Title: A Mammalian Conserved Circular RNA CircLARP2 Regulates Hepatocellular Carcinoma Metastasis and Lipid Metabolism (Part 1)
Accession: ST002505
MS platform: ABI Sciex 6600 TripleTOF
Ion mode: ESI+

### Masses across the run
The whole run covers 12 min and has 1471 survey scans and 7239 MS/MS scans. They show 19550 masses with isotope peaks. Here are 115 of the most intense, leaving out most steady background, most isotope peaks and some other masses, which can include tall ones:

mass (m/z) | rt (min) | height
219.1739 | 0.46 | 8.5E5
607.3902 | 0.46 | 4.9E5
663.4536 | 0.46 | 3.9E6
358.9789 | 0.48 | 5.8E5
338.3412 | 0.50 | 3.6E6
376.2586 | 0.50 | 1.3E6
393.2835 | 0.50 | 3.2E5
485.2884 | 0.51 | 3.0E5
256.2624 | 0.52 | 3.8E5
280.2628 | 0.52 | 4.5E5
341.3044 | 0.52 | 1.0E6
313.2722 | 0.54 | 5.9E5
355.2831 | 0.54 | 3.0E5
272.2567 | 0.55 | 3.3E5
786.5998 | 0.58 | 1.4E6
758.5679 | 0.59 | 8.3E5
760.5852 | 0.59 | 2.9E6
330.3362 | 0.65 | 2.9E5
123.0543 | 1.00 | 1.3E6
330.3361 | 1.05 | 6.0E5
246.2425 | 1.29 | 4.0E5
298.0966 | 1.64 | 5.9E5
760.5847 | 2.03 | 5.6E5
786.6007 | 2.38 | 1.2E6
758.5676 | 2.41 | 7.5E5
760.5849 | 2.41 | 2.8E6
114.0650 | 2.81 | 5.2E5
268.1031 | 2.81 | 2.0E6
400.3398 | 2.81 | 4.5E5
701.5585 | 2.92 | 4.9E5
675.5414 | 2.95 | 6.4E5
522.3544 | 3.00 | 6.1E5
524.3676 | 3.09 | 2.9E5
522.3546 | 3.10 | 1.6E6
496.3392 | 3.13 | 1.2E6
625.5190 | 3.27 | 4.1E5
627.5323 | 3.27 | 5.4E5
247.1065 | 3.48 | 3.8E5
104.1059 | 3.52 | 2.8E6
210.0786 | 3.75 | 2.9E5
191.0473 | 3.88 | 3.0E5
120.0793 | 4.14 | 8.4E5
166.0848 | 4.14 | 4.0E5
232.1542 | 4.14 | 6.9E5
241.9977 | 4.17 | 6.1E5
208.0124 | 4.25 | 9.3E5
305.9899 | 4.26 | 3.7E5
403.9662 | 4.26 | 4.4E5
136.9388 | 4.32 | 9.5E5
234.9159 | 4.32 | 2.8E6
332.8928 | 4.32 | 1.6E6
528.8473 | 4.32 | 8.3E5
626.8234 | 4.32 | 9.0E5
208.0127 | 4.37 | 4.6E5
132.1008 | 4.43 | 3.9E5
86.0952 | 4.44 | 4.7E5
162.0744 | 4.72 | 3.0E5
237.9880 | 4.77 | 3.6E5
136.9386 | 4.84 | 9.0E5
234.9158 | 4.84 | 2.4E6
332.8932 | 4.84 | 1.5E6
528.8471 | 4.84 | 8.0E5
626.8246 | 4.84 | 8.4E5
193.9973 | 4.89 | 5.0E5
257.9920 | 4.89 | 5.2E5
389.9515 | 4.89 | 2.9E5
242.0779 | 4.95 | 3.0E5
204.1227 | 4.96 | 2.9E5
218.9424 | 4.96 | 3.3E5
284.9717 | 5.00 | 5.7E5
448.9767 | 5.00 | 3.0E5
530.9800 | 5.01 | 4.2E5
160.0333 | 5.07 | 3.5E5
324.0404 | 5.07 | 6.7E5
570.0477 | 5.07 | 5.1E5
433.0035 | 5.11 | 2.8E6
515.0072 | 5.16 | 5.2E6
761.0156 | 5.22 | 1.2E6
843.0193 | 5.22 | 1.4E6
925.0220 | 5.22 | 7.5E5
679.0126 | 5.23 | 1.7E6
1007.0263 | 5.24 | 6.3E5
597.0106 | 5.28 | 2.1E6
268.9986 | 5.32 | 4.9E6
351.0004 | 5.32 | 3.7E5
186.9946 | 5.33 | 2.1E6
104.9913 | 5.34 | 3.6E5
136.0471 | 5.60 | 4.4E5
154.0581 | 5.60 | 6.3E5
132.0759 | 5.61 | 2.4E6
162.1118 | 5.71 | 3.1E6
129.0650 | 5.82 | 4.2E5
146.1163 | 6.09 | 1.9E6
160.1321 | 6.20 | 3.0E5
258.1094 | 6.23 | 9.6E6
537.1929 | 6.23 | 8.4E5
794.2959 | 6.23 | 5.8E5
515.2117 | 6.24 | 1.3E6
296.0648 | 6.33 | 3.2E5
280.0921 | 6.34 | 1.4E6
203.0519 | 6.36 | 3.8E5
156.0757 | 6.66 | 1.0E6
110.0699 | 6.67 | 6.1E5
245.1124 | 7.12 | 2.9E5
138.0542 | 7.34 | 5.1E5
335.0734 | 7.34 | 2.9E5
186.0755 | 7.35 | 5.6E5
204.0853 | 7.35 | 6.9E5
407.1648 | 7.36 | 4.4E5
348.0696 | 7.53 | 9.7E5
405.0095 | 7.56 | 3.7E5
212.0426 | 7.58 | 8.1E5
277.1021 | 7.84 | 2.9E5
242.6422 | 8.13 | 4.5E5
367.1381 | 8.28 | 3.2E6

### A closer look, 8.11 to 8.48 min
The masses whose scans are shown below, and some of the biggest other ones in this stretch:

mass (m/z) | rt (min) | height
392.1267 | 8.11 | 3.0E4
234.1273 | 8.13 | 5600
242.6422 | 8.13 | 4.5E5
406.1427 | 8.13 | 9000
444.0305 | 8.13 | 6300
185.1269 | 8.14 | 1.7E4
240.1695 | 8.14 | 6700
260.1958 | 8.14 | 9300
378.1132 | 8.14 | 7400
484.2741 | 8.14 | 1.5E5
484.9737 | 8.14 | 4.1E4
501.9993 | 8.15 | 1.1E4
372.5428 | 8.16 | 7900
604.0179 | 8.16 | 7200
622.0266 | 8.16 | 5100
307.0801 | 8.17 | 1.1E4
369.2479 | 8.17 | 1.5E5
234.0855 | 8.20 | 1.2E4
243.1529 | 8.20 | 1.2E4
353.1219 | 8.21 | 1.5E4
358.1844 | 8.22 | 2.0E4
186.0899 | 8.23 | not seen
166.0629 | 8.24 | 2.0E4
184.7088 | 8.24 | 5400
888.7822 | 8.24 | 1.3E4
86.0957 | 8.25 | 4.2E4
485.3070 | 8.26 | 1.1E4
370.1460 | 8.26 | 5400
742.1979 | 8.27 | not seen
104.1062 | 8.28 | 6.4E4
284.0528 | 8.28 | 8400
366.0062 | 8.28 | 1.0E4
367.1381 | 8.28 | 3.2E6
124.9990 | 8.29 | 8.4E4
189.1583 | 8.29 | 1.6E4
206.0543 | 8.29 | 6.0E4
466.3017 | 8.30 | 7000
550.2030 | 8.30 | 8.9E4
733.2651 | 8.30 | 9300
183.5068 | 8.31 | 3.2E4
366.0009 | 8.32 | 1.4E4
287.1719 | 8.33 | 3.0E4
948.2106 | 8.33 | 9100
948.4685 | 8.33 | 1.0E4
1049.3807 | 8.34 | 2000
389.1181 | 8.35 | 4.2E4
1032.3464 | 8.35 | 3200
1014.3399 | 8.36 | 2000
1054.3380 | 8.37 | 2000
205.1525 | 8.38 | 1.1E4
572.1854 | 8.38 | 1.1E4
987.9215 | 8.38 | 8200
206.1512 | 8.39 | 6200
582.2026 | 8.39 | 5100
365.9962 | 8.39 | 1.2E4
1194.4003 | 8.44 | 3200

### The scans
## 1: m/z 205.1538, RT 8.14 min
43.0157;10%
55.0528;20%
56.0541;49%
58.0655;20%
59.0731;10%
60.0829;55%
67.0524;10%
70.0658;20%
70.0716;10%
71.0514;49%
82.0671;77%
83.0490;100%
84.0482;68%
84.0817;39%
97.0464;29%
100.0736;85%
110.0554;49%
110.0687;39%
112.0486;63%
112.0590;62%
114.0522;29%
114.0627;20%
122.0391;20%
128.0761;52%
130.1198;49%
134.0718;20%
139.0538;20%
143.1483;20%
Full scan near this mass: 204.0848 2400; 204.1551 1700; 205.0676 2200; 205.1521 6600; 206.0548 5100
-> Best ion formula, uncertain: C9H21N2O3+. This spectrum alone may not be enough to confirm it. Some main peaks are unassigned, so the spectrum may be mixed.

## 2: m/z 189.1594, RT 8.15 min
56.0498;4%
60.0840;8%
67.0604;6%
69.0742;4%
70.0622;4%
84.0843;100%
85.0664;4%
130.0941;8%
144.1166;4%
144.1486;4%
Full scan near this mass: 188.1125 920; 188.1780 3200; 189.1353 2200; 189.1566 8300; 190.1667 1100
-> Best ion formula, uncertain: C9H21N2O2+. This spectrum alone may not be enough to confirm it. Some main peaks are unassigned, so the spectrum may be mixed.

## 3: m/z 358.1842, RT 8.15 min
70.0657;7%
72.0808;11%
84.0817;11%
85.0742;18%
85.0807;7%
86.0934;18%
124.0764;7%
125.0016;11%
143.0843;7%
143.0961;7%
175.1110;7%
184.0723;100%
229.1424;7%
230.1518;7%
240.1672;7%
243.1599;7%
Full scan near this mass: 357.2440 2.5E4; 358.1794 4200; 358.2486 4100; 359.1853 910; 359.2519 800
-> Fragments with one fitting formula: 124.0764 C7H10NO+, 84.0817 C5H10N+, 72.0808 C4H10N+, 70.0657 C4H8N+.

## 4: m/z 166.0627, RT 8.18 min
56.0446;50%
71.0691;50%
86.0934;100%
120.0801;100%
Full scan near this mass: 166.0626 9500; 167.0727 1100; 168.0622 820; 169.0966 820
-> Ion formula C5H13NO3P+; adduct and structure open. Another ion of the same compound would help confirm this. Some main peaks are unassigned, so the spectrum may be mixed.

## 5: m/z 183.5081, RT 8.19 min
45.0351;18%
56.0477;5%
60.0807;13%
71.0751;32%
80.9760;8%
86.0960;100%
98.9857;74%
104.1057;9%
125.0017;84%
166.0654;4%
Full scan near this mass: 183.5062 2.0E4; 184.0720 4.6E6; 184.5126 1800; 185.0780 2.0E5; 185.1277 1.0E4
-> No annotation. The spectrum may be mixed.

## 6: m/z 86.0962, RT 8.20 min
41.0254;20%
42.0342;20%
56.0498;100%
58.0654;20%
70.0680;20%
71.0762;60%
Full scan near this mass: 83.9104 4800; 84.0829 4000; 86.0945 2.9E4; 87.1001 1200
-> Ion formula C5H12N+; adduct and structure open. Possibly formed in the source. Estimated probability 1.00.
Fragment ions:
  m/z 42.0342 C2H4N+ (C3H8 lost)
  m/z 56.0498 C3H6N+ (C2H6 lost)
  m/z 58.0654 C3H8N+ (C2H4 lost)

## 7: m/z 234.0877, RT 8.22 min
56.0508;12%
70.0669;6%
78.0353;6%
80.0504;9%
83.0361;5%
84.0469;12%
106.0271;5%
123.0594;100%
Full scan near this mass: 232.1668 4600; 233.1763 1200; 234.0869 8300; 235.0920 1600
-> Fragments with one fitting formula: 80.0504 C5H6N+, 56.0508 C3H6N+.

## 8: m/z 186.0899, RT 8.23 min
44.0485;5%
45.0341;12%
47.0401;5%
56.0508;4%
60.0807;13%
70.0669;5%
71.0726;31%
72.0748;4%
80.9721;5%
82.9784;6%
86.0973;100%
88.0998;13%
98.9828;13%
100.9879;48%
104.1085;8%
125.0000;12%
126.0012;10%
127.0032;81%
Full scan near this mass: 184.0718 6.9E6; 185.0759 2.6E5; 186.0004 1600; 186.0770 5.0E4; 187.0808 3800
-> Fragments with one fitting formula: 86.0973 C5H12N+, 60.0807 C3H10N+, 45.0341 C2H5O+.

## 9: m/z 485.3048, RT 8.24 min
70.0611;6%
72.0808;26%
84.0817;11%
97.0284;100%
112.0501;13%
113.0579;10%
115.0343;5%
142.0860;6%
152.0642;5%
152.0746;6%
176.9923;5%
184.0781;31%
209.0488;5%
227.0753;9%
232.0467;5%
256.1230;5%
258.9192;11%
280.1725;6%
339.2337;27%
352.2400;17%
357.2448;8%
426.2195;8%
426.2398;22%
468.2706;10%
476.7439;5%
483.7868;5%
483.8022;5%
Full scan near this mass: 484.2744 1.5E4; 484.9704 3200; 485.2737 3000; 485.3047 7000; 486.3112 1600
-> Fragments with one fitting formula: 84.0817 C5H10N+, 72.0808 C4H10N+.

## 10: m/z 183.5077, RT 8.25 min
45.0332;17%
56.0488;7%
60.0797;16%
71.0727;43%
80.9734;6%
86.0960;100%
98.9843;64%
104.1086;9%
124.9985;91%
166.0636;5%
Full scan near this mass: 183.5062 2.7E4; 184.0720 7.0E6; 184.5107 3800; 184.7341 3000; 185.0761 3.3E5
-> Not annotated. The spectrum may be mixed.

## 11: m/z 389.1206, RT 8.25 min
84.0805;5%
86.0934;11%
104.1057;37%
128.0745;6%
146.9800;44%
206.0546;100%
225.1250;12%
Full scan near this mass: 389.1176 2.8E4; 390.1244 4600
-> [2M+Na]+ of C5H14NO4P; best candidate, uncertain: Phosphocholine, C[N+](C)(C)CCOP(=O)([O-])O. Another ion of the same compound would help confirm this. Estimated probability 0.56.
Fragment ions:
  m/z 84.0805 C5H10N+
  m/z 104.1057 C5H14NO+
  m/z 206.0546 C5H14NNaO4P+
  m/z 225.1250 C9H22O4P+

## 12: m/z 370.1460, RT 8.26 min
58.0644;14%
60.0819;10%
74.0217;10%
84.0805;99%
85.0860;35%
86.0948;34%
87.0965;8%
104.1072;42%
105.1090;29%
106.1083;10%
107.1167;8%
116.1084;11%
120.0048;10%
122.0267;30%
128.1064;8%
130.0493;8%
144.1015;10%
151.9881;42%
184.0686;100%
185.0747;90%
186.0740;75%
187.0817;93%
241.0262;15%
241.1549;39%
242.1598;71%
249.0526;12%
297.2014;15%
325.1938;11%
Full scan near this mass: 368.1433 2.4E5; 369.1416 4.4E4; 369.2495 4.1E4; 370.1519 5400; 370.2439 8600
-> Fragments with one fitting formula: 104.1072 C5H14NO+, 84.0805 C5H10N+, 60.0819 C3H10N+, 58.0644 C3H8N+. Often a marker: 104.1072 (choline), 84.0805 (lysine or pipecolate immonium); isomers are possible.

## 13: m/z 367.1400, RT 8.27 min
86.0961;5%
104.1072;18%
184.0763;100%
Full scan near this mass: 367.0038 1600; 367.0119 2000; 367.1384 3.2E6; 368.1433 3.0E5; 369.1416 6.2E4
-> Appears at about the same time as scan 11, and the two masses fit one molecule, C5H14NO4P, as [2M+Na]+ there and [2M+H]+ here. So this ion is probably C10H29N2O8P2+.
Fragment ions:
  m/z 86.0961 C5H12N+
  m/z 104.1072 C5H14NO+

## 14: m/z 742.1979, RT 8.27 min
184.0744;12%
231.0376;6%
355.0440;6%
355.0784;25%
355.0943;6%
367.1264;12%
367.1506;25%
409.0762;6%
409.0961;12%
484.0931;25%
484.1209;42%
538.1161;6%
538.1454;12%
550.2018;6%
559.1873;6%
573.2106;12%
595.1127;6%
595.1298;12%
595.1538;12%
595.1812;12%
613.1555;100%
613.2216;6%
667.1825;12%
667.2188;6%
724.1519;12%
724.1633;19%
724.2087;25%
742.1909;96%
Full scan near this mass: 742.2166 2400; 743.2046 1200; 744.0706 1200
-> Losses from the precursor: C5H7NO3 to 613.1555. Candidate ion formulas, none certain: C35H36NO17+ 0.25.

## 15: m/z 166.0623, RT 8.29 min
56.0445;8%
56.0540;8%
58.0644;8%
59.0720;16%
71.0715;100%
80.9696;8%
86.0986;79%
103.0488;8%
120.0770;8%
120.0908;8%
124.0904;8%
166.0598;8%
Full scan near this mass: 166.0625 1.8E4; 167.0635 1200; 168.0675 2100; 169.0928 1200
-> Ion formula C5H13NO3P+; adduct and structure open. Another ion of the same compound would help confirm this.

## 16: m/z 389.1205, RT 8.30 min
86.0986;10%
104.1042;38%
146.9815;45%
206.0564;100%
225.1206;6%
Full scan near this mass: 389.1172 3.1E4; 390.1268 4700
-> [2M+Na]+ of C5H14NO4P; best candidate, uncertain: Phosphocholine, C[N+](C)(C)CCOP(=O)([O-])O. Estimated probability 0.57. Likely class: Organic phosphoric acids and derivatives. Another ion of the same compound would help confirm this.

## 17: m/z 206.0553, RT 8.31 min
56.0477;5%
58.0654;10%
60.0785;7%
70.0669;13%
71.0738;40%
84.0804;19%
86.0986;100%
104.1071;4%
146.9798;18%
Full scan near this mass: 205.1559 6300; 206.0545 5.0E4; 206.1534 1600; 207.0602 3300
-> Comes out with scan 11, and the two masses fit one molecule, C5H14NO4P, as [2M+Na]+ there and [M+Na]+ here. That would make the ion C5H14NNaO4P+.

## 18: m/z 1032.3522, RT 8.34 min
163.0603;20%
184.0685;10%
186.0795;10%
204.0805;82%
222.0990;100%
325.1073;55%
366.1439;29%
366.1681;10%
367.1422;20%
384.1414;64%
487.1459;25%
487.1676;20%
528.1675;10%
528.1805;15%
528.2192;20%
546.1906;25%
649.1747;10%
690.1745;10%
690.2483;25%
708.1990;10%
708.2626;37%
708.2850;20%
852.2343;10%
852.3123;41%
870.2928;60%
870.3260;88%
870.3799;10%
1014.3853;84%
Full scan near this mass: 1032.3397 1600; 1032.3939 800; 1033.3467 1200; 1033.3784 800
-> Ion C38H66NO31+, likely [M+H]+ of C38H65NO31; structure open. Estimated probability 0.74.
Structure candidates for C38H65NO31 [M+H]+, most likely first:
  Man5GlcNAc-VI, CC(=O)NC1C(O)OC(CO)C(OC2OC(COC3OC(CO)C(O)C(O)C3O)C(O)C(OC3OC(CO)C(O)C(O)C3OC3OC(CO)C(O)C(O)C3OC3OC(CO)C(O)C(O)C3O)C2O)C1O 7%
  CC(=O)NC1C(O)OC(CO)C(OC2OC(COC3OC(COC4OC(CO)C(O)C(O)C4O)C(O)C(O)C3O)C(O)C(OC3OC(CO)C(O)C(O)C3OC3OC(CO)C(O)C(O)C3O)C2O)C1O 5%
  CC(=O)NC1C(O)OC(CO)C(OC2OC(COC3OC(COC4OC(CO)C(O)C(O)C4O)C(O)C(OC4OC(CO)C(O)C(O)C4O)C3O)C(O)C(O)C2O)C1OC1OC(CO)C(O)C(O)C1O 4%
  CC(=O)NC1C(O)OC(CO)C(OC2OC(COC3OC(CO)C(O)C(OC4OC(CO)C(O)C(O)C4O)C3OC3OC(CO)C(O)C(O)C3O)C(O)C(OC3OC(CO)C(O)C(O)C3O)C2O)C1O 3%
  none of these 81%
Fragment ions:
  m/z 163.0603 C6H11O5+
  m/z 204.0805 C15H10N+
  m/z 325.1073 C19H17O5+
  m/z 366.1681 C22H24NO4+
  m/z 690.1745 C24H36NO22+
  m/z 690.2483 C26H44NO20+
  m/z 708.1990 C21H42NO25+
  m/z 870.3799 C34H64NO24+

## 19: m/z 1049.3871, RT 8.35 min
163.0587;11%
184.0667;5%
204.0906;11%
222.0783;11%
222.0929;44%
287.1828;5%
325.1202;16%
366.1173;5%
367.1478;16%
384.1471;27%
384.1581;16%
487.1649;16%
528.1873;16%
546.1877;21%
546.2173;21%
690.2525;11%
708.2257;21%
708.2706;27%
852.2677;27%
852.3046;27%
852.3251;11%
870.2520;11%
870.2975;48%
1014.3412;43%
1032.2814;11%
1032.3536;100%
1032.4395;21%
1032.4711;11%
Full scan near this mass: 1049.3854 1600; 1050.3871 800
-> Appears at about the same time as scan 18, and together they fit one molecule, C38H65NO31, as [M+H]+ there and [M+NH4]+ here. The ion is then C38H69N2O31+.
Fragment ions:
  m/z 163.0587 C6H11O5+
  m/z 222.0929 C15H12NO+
  m/z 287.1828 C15H27O5+
  m/z 366.1173 C17H20NO8+
  m/z 384.1581 C25H22NO3+
  m/z 708.2706 C23H50NO23+
  m/z 870.2520 C27H52NO30+
  m/z 870.2975 C28H56NO29+
  m/z 1032.3536 C38H66NO31+ (NH3 lost)

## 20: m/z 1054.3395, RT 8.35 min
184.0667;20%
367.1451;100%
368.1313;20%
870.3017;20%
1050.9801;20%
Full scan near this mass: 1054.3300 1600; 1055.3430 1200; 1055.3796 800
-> Ion C38H65NNaO31+, likely [M+Na]+ of C38H65NO31; structure open. Another ion of the same compound would help confirm this. Estimated probability 0.75.

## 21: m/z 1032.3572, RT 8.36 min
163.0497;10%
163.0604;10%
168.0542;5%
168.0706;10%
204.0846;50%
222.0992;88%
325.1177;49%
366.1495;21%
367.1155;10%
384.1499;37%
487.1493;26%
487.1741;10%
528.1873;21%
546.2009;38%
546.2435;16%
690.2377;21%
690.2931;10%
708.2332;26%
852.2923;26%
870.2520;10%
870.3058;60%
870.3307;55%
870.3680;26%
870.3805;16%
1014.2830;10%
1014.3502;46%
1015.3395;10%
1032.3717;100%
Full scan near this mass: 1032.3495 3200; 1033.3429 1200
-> Ion C38H66NO31+, likely [M+H]+ of C38H65NO31; structure open. Estimated probability 0.81. Likely class: Organooxygen compounds.
Structure candidates for C38H65NO31 [M+H]+, most likely first:
  CC(=O)NC1C(O)OC(CO)C(OC2OC(COC3OC(COC4OC(CO)C(O)C(O)C4O)C(O)C(OC4OC(CO)C(O)C(O)C4O)C3O)C(O)C(O)C2O)C1OC1OC(CO)C(O)C(O)C1O 5%
  CC(=O)NC1C(O)OC(CO)C(OC2OC(COC3OC(COC4OC(CO)C(O)C(O)C4O)C(O)C(OC4OC(CO)C(O)C(O)C4O)C3O)C(O)C(OC3OC(CO)C(O)C(O)C3O)C2O)C1O 5%
  CC(=O)NC1C(O)OC(CO)C(OC2OC(COC3OC(CO)C(O)C(OC4OC(CO)C(O)C(O)C4O)C3OC3OC(CO)C(O)C(O)C3O)C(O)C(OC3OC(CO)C(O)C(O)C3O)C2O)C1O 4%
  none of these 86%
Fragment ions:
  m/z 163.0604 C6H11O5+
  m/z 366.1495 C25H20NO2+
  m/z 367.1155 C21H19O6+
  m/z 384.1499 C14H26NO11+
  m/z 487.1741 C29H27O7+
  m/z 852.2923 C32H54NO25+
  m/z 870.2520 C27H52NO30+
  m/z 870.3058 C32H56NO26+
  m/z 870.3307 C29H60NO28+
  m/z 870.3805 C34H64NO24+
  m/z 1014.3502 C38H64NO30+ (H2O lost)
  m/z 1015.3395 C38H63O31+ (NH3 lost)
  m/z 1032.3717 precursor

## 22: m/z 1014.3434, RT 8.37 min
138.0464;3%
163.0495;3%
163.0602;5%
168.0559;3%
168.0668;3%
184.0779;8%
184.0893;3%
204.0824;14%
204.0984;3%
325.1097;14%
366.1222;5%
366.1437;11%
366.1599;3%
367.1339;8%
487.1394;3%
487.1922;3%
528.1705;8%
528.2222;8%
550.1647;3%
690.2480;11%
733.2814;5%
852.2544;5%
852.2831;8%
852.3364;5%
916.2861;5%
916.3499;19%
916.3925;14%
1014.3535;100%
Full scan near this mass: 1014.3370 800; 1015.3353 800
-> Elutes with scan 18, and together they fit one molecule, C38H65NO31, as [M+H]+ there and [M+H-H2O]+ here. So this ion is probably C38H64NO30+.
Fragment ions:
  m/z 163.0602 C6H11O5+
  m/z 168.0668 C8H10NO3+
  m/z 204.0824 C15H10N+
  m/z 366.1222 C10H24NO13+
  m/z 367.1339 C25H19O3+
  m/z 487.1394 C28H23O8+
  m/z 690.2480 C26H44NO20+
  m/z 852.3364 C33H58NO24+
  m/z 916.2861 C36H54NO26+
  m/z 916.3499 C34H62NO27+ (C4H2O3 lost)
  m/z 1014.3535 precursor

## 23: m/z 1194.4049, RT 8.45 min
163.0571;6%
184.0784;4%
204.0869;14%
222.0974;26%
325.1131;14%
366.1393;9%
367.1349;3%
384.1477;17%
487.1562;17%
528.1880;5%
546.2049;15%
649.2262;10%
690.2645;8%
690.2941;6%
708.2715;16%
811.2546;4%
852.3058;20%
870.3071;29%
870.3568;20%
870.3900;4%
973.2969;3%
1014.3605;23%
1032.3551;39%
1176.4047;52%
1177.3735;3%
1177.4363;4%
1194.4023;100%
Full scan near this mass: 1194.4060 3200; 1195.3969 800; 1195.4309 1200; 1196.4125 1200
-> Losses from the precursor: C6H10O5 to 1032.3551, C12H20O10 to 870.3071.

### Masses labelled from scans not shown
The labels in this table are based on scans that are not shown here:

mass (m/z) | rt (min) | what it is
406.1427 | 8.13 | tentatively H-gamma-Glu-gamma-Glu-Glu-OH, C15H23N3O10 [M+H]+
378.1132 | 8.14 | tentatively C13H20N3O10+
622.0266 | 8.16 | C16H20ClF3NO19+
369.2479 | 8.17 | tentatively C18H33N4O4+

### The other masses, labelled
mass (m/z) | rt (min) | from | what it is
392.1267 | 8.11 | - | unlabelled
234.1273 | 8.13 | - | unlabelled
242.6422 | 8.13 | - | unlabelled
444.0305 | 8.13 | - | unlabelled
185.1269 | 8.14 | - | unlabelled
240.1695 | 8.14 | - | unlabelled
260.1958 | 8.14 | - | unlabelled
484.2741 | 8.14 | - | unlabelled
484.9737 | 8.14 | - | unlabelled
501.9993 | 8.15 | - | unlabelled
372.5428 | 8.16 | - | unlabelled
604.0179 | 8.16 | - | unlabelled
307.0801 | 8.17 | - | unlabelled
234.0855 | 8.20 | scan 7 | unlabelled
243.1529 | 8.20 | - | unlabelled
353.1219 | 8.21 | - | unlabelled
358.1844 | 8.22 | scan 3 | unlabelled
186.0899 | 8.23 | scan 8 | unlabelled
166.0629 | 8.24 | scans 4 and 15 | probably C5H13NO3P+ (the spectrum may be mixed)
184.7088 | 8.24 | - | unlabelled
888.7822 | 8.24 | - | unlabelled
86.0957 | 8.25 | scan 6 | C5H12N+
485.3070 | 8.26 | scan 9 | unlabelled
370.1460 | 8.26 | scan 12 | unlabelled
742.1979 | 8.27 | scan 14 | unlabelled
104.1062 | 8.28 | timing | probably an in-source fragment of the molecule that gives 389.1181 (tentatively Phosphocholine)
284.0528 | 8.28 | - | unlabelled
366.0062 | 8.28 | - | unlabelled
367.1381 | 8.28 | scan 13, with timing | probably [2M+H]+ of the molecule that gives 389.1181 (tentatively Phosphocholine)
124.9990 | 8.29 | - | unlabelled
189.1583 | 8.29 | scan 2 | tentatively C9H21N2O2+ (the spectrum may be mixed)
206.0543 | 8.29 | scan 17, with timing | probably [M+Na]+ of the molecule that gives 389.1181 (tentatively Phosphocholine)
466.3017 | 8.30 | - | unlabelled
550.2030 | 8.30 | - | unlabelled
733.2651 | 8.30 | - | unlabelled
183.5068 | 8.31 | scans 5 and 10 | unlabelled
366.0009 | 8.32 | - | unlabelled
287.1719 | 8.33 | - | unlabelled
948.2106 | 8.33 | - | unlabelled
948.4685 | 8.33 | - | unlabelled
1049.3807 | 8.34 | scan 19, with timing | probably [M+NH4]+ of the molecule that gives 1054.3380 (C38H65NO31)
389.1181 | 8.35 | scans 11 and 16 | tentatively Phosphocholine, C5H14NO4P [2M+Na]+
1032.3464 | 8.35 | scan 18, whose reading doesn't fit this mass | unlabelled
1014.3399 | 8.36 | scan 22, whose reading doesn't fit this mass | unlabelled
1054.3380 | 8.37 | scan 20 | probably C38H65NO31 [M+Na]+
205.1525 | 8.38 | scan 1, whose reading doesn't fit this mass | unlabelled
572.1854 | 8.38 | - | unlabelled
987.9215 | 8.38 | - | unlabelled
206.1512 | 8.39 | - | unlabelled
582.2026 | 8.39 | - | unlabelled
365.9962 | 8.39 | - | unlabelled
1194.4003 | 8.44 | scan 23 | unlabelled

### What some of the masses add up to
- At 8.35 min, 4 masses probably come from one molecule, tentatively Phosphocholine (C5H14NO4P): 389.1181 [2M+Na]+, 206.0543 [M+Na]+, 367.1381 [2M+H]+ and 104.1062 fragment.
- At 8.37 min, 2 masses probably come from one molecule, C38H65NO31: 1054.3380 [M+Na]+ and 1049.3807 [M+NH4]+.